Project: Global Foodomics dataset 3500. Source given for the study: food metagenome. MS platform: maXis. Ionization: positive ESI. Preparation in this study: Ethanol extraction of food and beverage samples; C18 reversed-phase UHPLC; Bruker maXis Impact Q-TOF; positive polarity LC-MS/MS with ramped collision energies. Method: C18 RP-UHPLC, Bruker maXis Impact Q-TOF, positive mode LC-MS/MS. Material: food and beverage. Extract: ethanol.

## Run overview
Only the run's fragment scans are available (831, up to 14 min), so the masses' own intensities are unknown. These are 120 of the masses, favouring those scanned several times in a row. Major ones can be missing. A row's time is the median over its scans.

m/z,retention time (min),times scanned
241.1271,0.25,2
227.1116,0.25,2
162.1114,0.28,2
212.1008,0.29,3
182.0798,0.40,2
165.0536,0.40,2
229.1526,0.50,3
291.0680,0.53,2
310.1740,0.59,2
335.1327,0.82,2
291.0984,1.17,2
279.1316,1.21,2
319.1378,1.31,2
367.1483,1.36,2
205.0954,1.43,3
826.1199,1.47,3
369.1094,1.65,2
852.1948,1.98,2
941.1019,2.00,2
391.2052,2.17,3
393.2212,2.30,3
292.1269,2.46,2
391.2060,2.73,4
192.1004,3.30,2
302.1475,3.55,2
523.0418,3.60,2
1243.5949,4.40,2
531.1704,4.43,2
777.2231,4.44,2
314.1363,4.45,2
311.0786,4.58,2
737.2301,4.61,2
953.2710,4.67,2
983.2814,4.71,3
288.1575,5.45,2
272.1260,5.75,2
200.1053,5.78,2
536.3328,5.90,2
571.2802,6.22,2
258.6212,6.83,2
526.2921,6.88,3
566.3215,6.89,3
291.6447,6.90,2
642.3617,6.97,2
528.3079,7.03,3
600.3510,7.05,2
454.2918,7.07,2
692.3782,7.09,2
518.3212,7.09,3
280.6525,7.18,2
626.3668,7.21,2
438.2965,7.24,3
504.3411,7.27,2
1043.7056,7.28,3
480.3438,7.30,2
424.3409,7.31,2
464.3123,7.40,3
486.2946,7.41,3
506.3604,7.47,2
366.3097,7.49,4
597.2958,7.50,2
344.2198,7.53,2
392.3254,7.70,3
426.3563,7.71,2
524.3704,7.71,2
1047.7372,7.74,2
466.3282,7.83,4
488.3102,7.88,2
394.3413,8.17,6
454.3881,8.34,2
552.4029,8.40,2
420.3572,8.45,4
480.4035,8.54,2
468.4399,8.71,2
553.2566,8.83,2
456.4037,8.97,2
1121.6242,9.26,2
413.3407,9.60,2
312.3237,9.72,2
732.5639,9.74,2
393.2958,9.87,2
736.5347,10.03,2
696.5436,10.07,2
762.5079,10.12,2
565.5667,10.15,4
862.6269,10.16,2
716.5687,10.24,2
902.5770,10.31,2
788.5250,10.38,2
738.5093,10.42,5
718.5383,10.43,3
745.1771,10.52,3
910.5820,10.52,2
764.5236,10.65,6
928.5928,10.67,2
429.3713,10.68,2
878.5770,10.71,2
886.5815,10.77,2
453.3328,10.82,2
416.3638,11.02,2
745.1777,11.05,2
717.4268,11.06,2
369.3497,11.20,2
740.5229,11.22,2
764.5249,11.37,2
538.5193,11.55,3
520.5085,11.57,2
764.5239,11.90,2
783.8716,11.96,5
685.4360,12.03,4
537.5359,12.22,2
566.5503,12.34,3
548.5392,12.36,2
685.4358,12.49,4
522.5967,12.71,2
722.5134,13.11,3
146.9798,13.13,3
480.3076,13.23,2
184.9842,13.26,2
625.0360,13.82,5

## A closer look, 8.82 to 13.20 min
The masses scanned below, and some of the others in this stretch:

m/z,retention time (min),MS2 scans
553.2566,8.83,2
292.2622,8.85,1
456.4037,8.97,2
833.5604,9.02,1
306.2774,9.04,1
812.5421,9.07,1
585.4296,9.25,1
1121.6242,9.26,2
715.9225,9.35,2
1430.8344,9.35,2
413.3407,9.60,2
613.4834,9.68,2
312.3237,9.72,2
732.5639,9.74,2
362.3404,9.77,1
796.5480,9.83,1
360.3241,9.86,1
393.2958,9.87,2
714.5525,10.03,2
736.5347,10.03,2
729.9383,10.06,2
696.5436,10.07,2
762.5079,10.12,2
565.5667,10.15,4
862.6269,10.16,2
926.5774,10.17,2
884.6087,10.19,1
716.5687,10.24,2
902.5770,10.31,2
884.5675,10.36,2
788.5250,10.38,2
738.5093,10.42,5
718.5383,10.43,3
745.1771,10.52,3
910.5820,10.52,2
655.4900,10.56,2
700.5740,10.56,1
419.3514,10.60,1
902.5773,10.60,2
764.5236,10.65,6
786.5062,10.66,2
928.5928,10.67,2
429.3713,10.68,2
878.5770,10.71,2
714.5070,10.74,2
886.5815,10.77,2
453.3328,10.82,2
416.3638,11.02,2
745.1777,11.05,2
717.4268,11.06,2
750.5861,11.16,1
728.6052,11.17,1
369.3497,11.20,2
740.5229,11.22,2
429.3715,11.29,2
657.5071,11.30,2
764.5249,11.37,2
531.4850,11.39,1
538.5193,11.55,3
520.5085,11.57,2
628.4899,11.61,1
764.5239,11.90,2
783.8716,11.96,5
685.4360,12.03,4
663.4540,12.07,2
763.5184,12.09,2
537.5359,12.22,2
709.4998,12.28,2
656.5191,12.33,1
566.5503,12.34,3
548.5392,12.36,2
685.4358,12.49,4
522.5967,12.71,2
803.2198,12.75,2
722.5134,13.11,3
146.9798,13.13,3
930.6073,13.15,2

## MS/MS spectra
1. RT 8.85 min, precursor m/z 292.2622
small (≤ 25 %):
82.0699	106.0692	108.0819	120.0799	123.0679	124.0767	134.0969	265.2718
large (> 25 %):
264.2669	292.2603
Ion C19H34NO+, likely [M+H]+ of C19H33NO; structure open. Confidence 0.97.
Chance of each structure for C19H33NO [M+H]+: 16% Mycalazal 14, CCCCCCCCCCCCCCc1ccc(C=O)[nH]1; 4% 4-tetradecyl-1H-pyrrole-2-carbaldehyde, CCCCCCCCCCCCCCc1c[nH]c(C=O)c1; 3% CC(C)CCCCCCCCCCCc1ccc(C=O)[nH]1 (in silico); 77% none of these

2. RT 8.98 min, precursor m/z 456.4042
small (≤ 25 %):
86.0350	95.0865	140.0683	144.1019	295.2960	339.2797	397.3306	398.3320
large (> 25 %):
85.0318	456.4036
Mass differences fit C3H9N to 397.3306. Fragments with one fitting formula: 95.0865 C7H11+. No formula scored well. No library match.

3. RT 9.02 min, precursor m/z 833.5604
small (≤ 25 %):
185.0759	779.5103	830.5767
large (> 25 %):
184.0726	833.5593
Tentative composition C43H82N2O11P+. Confidence 0.53.

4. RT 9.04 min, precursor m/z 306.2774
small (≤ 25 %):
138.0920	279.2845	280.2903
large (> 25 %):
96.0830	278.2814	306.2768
Ion C20H36NO+, likely [M+H]+ of C20H35NO; structure open. Confidence 0.98.

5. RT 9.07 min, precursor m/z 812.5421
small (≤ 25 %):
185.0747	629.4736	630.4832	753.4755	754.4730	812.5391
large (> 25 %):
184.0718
The ion is C44H79NO10P+. Confidence 0.91. Class: Glycerophospholipids. This scan alone may not settle the call.

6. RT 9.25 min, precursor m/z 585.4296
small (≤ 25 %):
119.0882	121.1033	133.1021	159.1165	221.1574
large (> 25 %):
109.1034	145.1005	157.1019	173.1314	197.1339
The ion is C40H57O3+. Confidence 1.00. Class: Prenol lipids.

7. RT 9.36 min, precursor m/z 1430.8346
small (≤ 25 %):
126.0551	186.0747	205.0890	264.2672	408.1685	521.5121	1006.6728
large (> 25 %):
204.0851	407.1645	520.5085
Ion C68H124N3O28+, likely [M+H]+ of C68H123N3O28; structure open. Confidence 0.98. Class: Sphingolipids.
Chance of each structure for C68H123N3O28 [M+H]+: 19% Forssman d18:1/16:0, CCCCCCCCCCCCCC=CC(O)C(COC1OC(CO)C(OC2OC(CO)C(OC3OC(CO)C(O)C(OC4OC(CO)C(O)C(OC5OC(CO)C(O)C(O)C5NC(C)=O)C4NC(C)=O)C3O)C(O)C2O)C(O)C1O)NC(=O)CCCCCCCCCCCCCCC; 17% i-Forssman d18:1/16:0, CCCCCCCCCCCCCC=CC(O)C(COC1OC(CO)C(OC2OC(CO)C(O)C(OC3OC(CO)C(O)C(OC4OC(CO)C(O)C(OC5OC(CO)C(O)C(O)C5NC(C)=O)C4NC(C)=O)C3O)C2O)C(O)C1O)NC(=O)CCCCCCCCCCCCCCC; 4% CCCCCCCCCCCCCC=CC(O)C(COC1OC(CO)C(OC2OC(CO)C(OC3OC(CO)C(O)C(OC4OC(COC5OC(CO)C(O)C(O)C5NC(C)=O)C(O)C(O)C4NC(C)=O)C3O)C(O)C2O)C(O)C1O)NC(=O)CCCCCCCCCCCCCCC; 60% none of these

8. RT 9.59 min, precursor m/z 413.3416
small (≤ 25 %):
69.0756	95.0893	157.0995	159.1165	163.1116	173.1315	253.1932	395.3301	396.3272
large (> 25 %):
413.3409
Mass differences fit H2O to 395.3301. Tentative composition C28H45O2+. Confidence 0.84. Class: Steroids and steroid derivatives.
Chance of each structure for C28H44O2 [M+H]+: 35% 1alpha-hydroxyvitamin D2, C=C1C(=CC=C2CCCC3(C)C2CCC3C(C)C=CC(C)C(C)C)CC(O)CC1O; 8% 5,6-Epoxyergosterol, CC(C)C(C)C=CC(C)C1CCC2C3=CC4OC45CC(O)CCC5(C)C3CCC21C; 6% CC(C)C(C)C=CC(C)C1CCC2C3=CCC4CC(O)CCC4(C)C34OC4CC21C; 51% none of these

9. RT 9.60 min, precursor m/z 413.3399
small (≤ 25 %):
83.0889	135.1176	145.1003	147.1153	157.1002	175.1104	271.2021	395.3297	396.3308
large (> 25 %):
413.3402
The ion is C28H45O2+. Confidence 0.98.
Chance of each structure for C28H44O2 [M+H]+: 47% 1alpha-hydroxyvitamin D2, C=C1C(=CC=C2CCCC3(C)C2CCC3C(C)C=CC(C)C(C)C)CC(O)CC1O; 12% 25-hydroxyvitamin D2, C=C1CCC(O)CC1=CC=C1CCCC2(C)C1CCC2C(C)C=CC(C)C(C)(C)O; 5% 3b-Hydroxy-ergosta-5,22-dien-7-one, CC(C)C(C)C=CC(C)C1CCC2C3C(=O)C=C4CC(O)CCC4(C)C3CCC12C; 36% none of these

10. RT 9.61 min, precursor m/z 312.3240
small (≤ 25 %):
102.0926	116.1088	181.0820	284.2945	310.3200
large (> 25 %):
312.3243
Mass differences fit C2H4 to 284.2945. The ion is C20H42NO+.

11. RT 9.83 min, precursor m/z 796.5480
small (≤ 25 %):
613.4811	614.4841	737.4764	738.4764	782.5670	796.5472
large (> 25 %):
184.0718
Mass differences fit C3H9N to 737.4764. Tentative composition C42H80NNaO9P+. Confidence 0.64.

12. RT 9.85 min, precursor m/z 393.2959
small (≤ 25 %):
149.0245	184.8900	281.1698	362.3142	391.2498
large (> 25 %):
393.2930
Tentative composition C22H42NaO4+.

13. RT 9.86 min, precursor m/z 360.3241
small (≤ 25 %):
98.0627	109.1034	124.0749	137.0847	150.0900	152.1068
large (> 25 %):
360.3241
The ion is C22H43NNaO+. Another ion of the same compound would help confirm this.

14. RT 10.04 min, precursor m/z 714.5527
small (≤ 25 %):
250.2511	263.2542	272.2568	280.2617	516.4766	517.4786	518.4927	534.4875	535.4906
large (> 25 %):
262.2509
Mass differences fit C6H12O6 to 534.4875. A weak lead: HexCer 34:2;O3, C40H75NO9, [M+H]+. Confidence 0.53.

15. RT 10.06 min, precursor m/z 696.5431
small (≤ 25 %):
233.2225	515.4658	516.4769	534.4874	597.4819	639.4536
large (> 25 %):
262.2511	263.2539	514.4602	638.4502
Elutes with scan 14, and the two masses fit one molecule, C40H75NO9, as [M+H]+ there and [M+H-H2O]+ here. Without that clue: Mass differences fit C6H10O5 to 534.4874, C6H12O6 to 516.4769. Probably HexCer 34:3;O2, C40H73NO8, as [M+H]+. This scan alone may not settle the call. Confidence 0.83.

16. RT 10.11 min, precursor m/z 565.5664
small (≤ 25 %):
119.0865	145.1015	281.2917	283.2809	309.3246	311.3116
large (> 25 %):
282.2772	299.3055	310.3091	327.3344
[M+H]+ of C36H72N2O2; a weak lead is N-[2-(hexadecanoylamino)ethyl]octadecanamide, CCCCCCCCCCCCCCCCCC(=O)NCCNC(=O)CCCCCCCCCCCCCCC or something close to it. Confidence 0.52.
Chance of each structure for C36H72N2O2 [M+H]+: 41% N-[2-(hexadecanoylamino)ethyl]octadecanamide, CCCCCCCCCCCCCCCCCC(=O)NCCNC(=O)CCCCCCCCCCCCCCC; 59% none of these

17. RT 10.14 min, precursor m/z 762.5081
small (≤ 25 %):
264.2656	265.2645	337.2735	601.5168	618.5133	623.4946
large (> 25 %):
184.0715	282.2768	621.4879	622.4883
Mass differences fit C2H8NO4P to 621.4879. Tentative composition C43H73NO8P+. Confidence 0.76. Class: Glycerophospholipids.

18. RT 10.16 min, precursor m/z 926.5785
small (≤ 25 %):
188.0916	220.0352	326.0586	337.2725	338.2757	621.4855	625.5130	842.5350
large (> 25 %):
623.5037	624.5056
[M+H]+ of C49H84NO13P; a weak lead is CCC=CCC=CCC=CCC=CCC=CCC=CCCC(=O)OC(COC(=O)CCCCCCCCCCCCCCC)COP(=O)(O)OCCNCC1(O)OCC(O)C(O)C1O or something close to it. Confidence 0.54. Class: Glycerophospholipids.

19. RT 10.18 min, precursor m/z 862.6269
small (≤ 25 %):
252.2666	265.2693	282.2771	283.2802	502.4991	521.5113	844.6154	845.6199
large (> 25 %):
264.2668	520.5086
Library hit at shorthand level: Hex2Cer 18:1;O2/16:0 | C46H87NO13 | [M+H]+. Belongs to dihexosylceramide.

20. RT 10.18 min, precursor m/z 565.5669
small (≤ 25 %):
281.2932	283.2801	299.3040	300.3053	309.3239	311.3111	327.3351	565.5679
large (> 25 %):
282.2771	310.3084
[M+H]+ of C36H72N2O2; a weak lead is N-[2-(hexadecanoylamino)ethyl]octadecanamide, CCCCCCCCCCCCCCCCCC(=O)NCCNC(=O)CCCCCCCCCCCCCCC or something close to it. Confidence 0.52. Class: Fatty Acyls.
Chance of each structure for C36H72N2O2 [M+H]+: 43% N-[2-(hexadecanoylamino)ethyl]octadecanamide, CCCCCCCCCCCCCCCCCC(=O)NCCNC(=O)CCCCCCCCCCCCCCC; 57% none of these

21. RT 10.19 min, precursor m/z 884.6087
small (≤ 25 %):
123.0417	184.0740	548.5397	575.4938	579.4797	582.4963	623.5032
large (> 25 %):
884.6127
Comes out with scan 19, and together they fit one molecule, C46H87NO13, as [M+H]+ there and [M+Na]+ here. From this scan alone: PC 44:9, C52H86NO8P, [M+H]+; phosphatidylcholine by its class-specific fragments.

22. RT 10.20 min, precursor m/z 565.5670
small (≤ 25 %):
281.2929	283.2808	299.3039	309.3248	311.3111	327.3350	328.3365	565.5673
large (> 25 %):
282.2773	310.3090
[M+H]+ of C36H72N2O2; a weak lead is N-[2-(hexadecanoylamino)ethyl]octadecanamide, CCCCCCCCCCCCCCCCCC(=O)NCCNC(=O)CCCCCCCCCCCCCCC or something close to it. Confidence 0.52.
Chance of each structure for C36H72N2O2 [M+H]+: 43% N-[2-(hexadecanoylamino)ethyl]octadecanamide, CCCCCCCCCCCCCCCCCC(=O)NCCNC(=O)CCCCCCCCCCCCCCC; 57% none of these

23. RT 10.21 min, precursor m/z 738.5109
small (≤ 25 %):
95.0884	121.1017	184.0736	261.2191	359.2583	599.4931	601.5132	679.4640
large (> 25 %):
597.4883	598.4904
Mass differences fit C2H8NO4P to 597.4883. The ion is C41H73NO8P+. Confidence 0.94. Class: Glycerophospholipids. This scan alone may not settle the call.

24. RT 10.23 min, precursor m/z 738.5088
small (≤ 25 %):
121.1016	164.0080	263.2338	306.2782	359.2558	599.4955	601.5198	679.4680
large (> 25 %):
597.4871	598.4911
Ion C41H73NO8P+, likely [M+H]+ of C41H72NO8P; structure open. Confidence 0.97. Class: Glycerophospholipids.

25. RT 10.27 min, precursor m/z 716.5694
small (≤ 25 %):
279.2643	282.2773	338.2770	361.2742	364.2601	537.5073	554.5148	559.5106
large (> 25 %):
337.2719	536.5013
Mass differences fit C6H10O5 to 554.5148. Tentative composition C40H78NO9+. Confidence 0.86.

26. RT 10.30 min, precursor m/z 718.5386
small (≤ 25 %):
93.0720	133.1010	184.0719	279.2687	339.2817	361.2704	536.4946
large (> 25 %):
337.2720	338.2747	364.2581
Tentative composition C39H77NO8P+. Confidence 0.74. Class: Glycerophospholipids.

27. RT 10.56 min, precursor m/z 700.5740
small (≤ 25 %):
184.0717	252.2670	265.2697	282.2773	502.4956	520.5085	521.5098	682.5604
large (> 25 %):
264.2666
[M+H]+ of C40H77NO8. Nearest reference: HexCer 18:1;O2/16:0; the fit is partial. Double-bond positions are not determined. (hexosylceramide)

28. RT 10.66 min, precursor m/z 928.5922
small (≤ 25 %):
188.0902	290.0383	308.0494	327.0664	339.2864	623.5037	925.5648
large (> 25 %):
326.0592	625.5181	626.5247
Ion C49H87NO13P+, likely [M+H]+ of C49H86NO13P; structure open. Confidence 0.91.

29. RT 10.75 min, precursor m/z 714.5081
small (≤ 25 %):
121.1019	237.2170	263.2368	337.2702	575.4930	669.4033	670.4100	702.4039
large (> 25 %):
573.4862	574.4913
Ion C39H73NO8P+, likely [M+H]+ of C39H72NO8P; structure open. Confidence 0.93. Class: Glycerophospholipids.

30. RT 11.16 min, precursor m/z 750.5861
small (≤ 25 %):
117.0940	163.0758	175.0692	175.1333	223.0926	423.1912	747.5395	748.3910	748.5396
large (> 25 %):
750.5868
A weak lead: HexCer 36:1;O2, C42H81NO8, [M+Na]+. Another ion of the same compound would help confirm this. Confidence 0.57.

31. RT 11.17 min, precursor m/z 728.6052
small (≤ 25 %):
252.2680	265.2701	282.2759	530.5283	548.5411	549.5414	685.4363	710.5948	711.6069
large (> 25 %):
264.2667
Appears at about the same time as scan 30, and together they fit one molecule, C42H81NO8, as [M+Na]+ there and [M+H]+ here. [M+H]+ of C42H81NO8. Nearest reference: HexCer 18:1;O2/18:0; the fit is partial. Double-bond positions are not determined. Belongs to hexosylceramide.

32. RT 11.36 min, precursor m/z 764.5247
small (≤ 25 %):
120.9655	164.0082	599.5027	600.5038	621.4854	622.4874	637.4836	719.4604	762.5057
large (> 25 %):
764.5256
Tentative composition C43H75NO8P+. This scan alone may not settle the call. Confidence 0.57.

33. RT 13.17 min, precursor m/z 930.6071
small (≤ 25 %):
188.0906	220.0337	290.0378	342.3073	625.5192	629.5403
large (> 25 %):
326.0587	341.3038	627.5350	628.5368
[M+H]+ of C49H88NO13P; a weak lead is CCCCCC=CCC=CCC=CCC=CCCCC(=O)OC(COC(=O)CCCCCCCCCCCCCCCCC)COP(=O)(O)OCCNCC1(O)OCC(O)C(O)C1O or something close to it. Confidence 0.52. Class: Glycerophospholipids.

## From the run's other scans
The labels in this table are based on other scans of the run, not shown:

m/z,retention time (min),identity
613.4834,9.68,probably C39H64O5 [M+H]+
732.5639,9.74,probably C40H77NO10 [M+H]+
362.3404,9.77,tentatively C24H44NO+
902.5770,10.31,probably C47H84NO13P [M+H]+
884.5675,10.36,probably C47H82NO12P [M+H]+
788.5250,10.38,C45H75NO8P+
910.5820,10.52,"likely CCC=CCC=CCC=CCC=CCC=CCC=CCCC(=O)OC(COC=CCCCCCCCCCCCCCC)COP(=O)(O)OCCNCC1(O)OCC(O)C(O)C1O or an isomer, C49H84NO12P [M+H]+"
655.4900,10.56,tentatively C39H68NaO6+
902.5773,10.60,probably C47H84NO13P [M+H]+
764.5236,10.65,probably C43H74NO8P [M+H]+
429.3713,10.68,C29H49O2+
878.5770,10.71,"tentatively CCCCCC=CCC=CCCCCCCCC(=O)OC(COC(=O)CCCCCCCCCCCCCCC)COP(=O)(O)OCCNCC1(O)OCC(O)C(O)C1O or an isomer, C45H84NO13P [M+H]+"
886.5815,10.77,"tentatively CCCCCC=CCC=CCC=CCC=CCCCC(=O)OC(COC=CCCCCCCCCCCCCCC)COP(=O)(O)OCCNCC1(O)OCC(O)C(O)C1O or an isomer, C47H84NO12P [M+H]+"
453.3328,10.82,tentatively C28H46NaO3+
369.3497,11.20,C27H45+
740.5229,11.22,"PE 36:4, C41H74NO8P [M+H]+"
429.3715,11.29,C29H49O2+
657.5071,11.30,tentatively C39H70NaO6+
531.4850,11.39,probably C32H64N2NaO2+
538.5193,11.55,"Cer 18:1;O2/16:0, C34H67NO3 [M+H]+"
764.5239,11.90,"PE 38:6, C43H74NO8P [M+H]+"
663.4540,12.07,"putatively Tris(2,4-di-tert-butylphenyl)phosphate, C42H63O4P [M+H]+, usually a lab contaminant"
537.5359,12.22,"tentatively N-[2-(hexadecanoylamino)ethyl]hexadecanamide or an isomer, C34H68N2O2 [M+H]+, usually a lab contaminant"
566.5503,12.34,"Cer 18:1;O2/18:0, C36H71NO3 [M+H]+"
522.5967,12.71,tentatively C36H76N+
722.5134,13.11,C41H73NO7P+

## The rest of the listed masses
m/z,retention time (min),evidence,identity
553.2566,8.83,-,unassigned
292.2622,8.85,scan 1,probably C19H33NO [M+H]+
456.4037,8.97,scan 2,unassigned
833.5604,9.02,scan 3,tentatively C43H82N2O11P+
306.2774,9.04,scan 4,probably C20H35NO [M+H]+
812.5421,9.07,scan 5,probably C44H79NO10P+
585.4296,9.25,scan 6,C40H57O3+
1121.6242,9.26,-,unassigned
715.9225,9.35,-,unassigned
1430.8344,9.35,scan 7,probably C68H123N3O28 [M+H]+
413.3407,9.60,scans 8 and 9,tentatively C28H45O2+
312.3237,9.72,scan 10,probably C20H42NO+
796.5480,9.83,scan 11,tentatively C42H80NNaO9P+
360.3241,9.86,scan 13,probably C22H43NNaO+
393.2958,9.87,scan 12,tentatively C22H42NaO4+
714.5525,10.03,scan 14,"tentatively HexCer 34:2;O3, C40H75NO9 [M+H]+"
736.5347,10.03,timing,probably [M+Na]+ of the molecule that gives 714.5525 (tentatively HexCer 34:2;O3)
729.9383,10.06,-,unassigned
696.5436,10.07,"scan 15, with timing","likely HexCer 34:3;O2, C40H73NO8 [M+H]+, though it may just be [M+H-H2O]+ of the molecule that gives 714.5525 (tentatively HexCer 34:2;O3)"
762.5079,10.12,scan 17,tentatively C43H73NO8P+
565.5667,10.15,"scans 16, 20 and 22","tentatively N-[2-(hexadecanoylamino)ethyl]octadecanamide or an isomer, C36H72N2O2 [M+H]+, usually a lab contaminant"
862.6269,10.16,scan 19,"putatively Hex2Cer 18:1;O2/16:0, C46H87NO13 [M+H]+"
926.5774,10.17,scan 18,"tentatively CCC=CCC=CCC=CCC=CCC=CCC=CCCC(=O)OC(COC(=O)CCCCCCCCCCCCCCC)COP(=O)(O)OCCNCC1(O)OCC(O)C(O)C1O or an isomer, C49H84NO13P [M+H]+"
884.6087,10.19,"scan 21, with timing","PC 44:9, C52H86NO8P [M+H]+, though it may just be [M+Na]+ of the molecule that gives 862.6269 (putatively Hex2Cer 18:1;O2/16:0)"
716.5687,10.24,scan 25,tentatively C40H78NO9+
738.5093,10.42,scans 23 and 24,probably C41H72NO8P [M+H]+
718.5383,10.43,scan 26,tentatively C39H77NO8P+
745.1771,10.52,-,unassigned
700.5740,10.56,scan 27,"tentatively HexCer 18:1;O2/16:0 or an isomer, C40H77NO8 [M+H]+"
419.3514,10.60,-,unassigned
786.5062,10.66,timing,probably [M+Na]+ of the molecule that gives 764.5236 (C43H74NO8P)
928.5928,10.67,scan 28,probably C49H86NO13P [M+H]+
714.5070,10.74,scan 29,probably C39H72NO8P [M+H]+
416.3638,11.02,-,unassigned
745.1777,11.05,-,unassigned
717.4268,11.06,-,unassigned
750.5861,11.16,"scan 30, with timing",probably [M+Na]+ of the molecule that gives 728.6052 (tentatively HexCer 18:1;O2/18:0 or an isomer)
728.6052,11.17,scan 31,"tentatively HexCer 18:1;O2/18:0 or an isomer, C42H81NO8 [M+H]+"
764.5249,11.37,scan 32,tentatively C43H75NO8P+
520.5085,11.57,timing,probably [M+H-H2O]+ of the molecule that gives 538.5193 (Cer 18:1;O2/16:0)
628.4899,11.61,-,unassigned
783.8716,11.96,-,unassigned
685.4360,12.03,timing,"probably [M+Na]+ of the molecule that gives 663.4540 (putatively Tris(2,4-di-tert-butylphenyl)phosphate), usually a lab contaminant"
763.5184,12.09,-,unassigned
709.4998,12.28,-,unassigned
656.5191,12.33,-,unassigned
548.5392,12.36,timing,probably [M+H-H2O]+ of the molecule that gives 566.5503 (Cer 18:1;O2/18:0)
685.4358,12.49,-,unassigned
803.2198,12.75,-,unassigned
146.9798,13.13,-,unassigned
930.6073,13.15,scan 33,"tentatively CCCCCC=CCC=CCC=CCC=CCCCC(=O)OC(COC(=O)CCCCCCCCCCCCCCCCC)COP(=O)(O)OCCNCC1(O)OCC(O)C(O)C1O or an isomer, C49H88NO13P [M+H]+"

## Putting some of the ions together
- At 10.03 min, 2 masses probably come from one molecule, tentatively HexCer 34:2;O3 (C40H75NO9): 714.5525 [M+H]+ and 736.5347 [M+Na]+.
- At 10.65 min, 2 masses probably come from one molecule, C43H74NO8P: 764.5236 [M+H]+ and 786.5062 [M+Na]+.
- At 11.17 min, 2 masses probably come from one molecule, tentatively HexCer 18:1;O2/18:0 or an isomer (C42H81NO8): 728.6052 [M+H]+ and 750.5861 [M+Na]+.
- At 11.55 min, 2 masses probably come from one molecule, Cer 18:1;O2/16:0 (C34H67NO3): 538.5193 [M+H]+ and 520.5085 [M+H-H2O]+.
- At 12.07 min, 2 masses probably come from one molecule, putatively Tris(2,4-di-tert-butylphenyl)phosphate (C42H63O4P), usually a lab contaminant: 663.4540 [M+H]+ and 685.4360 [M+Na]+.
- At 12.34 min, 2 masses probably come from one molecule, Cer 18:1;O2/18:0 (C36H71NO3): 566.5503 [M+H]+ and 548.5392 [M+H-H2O]+.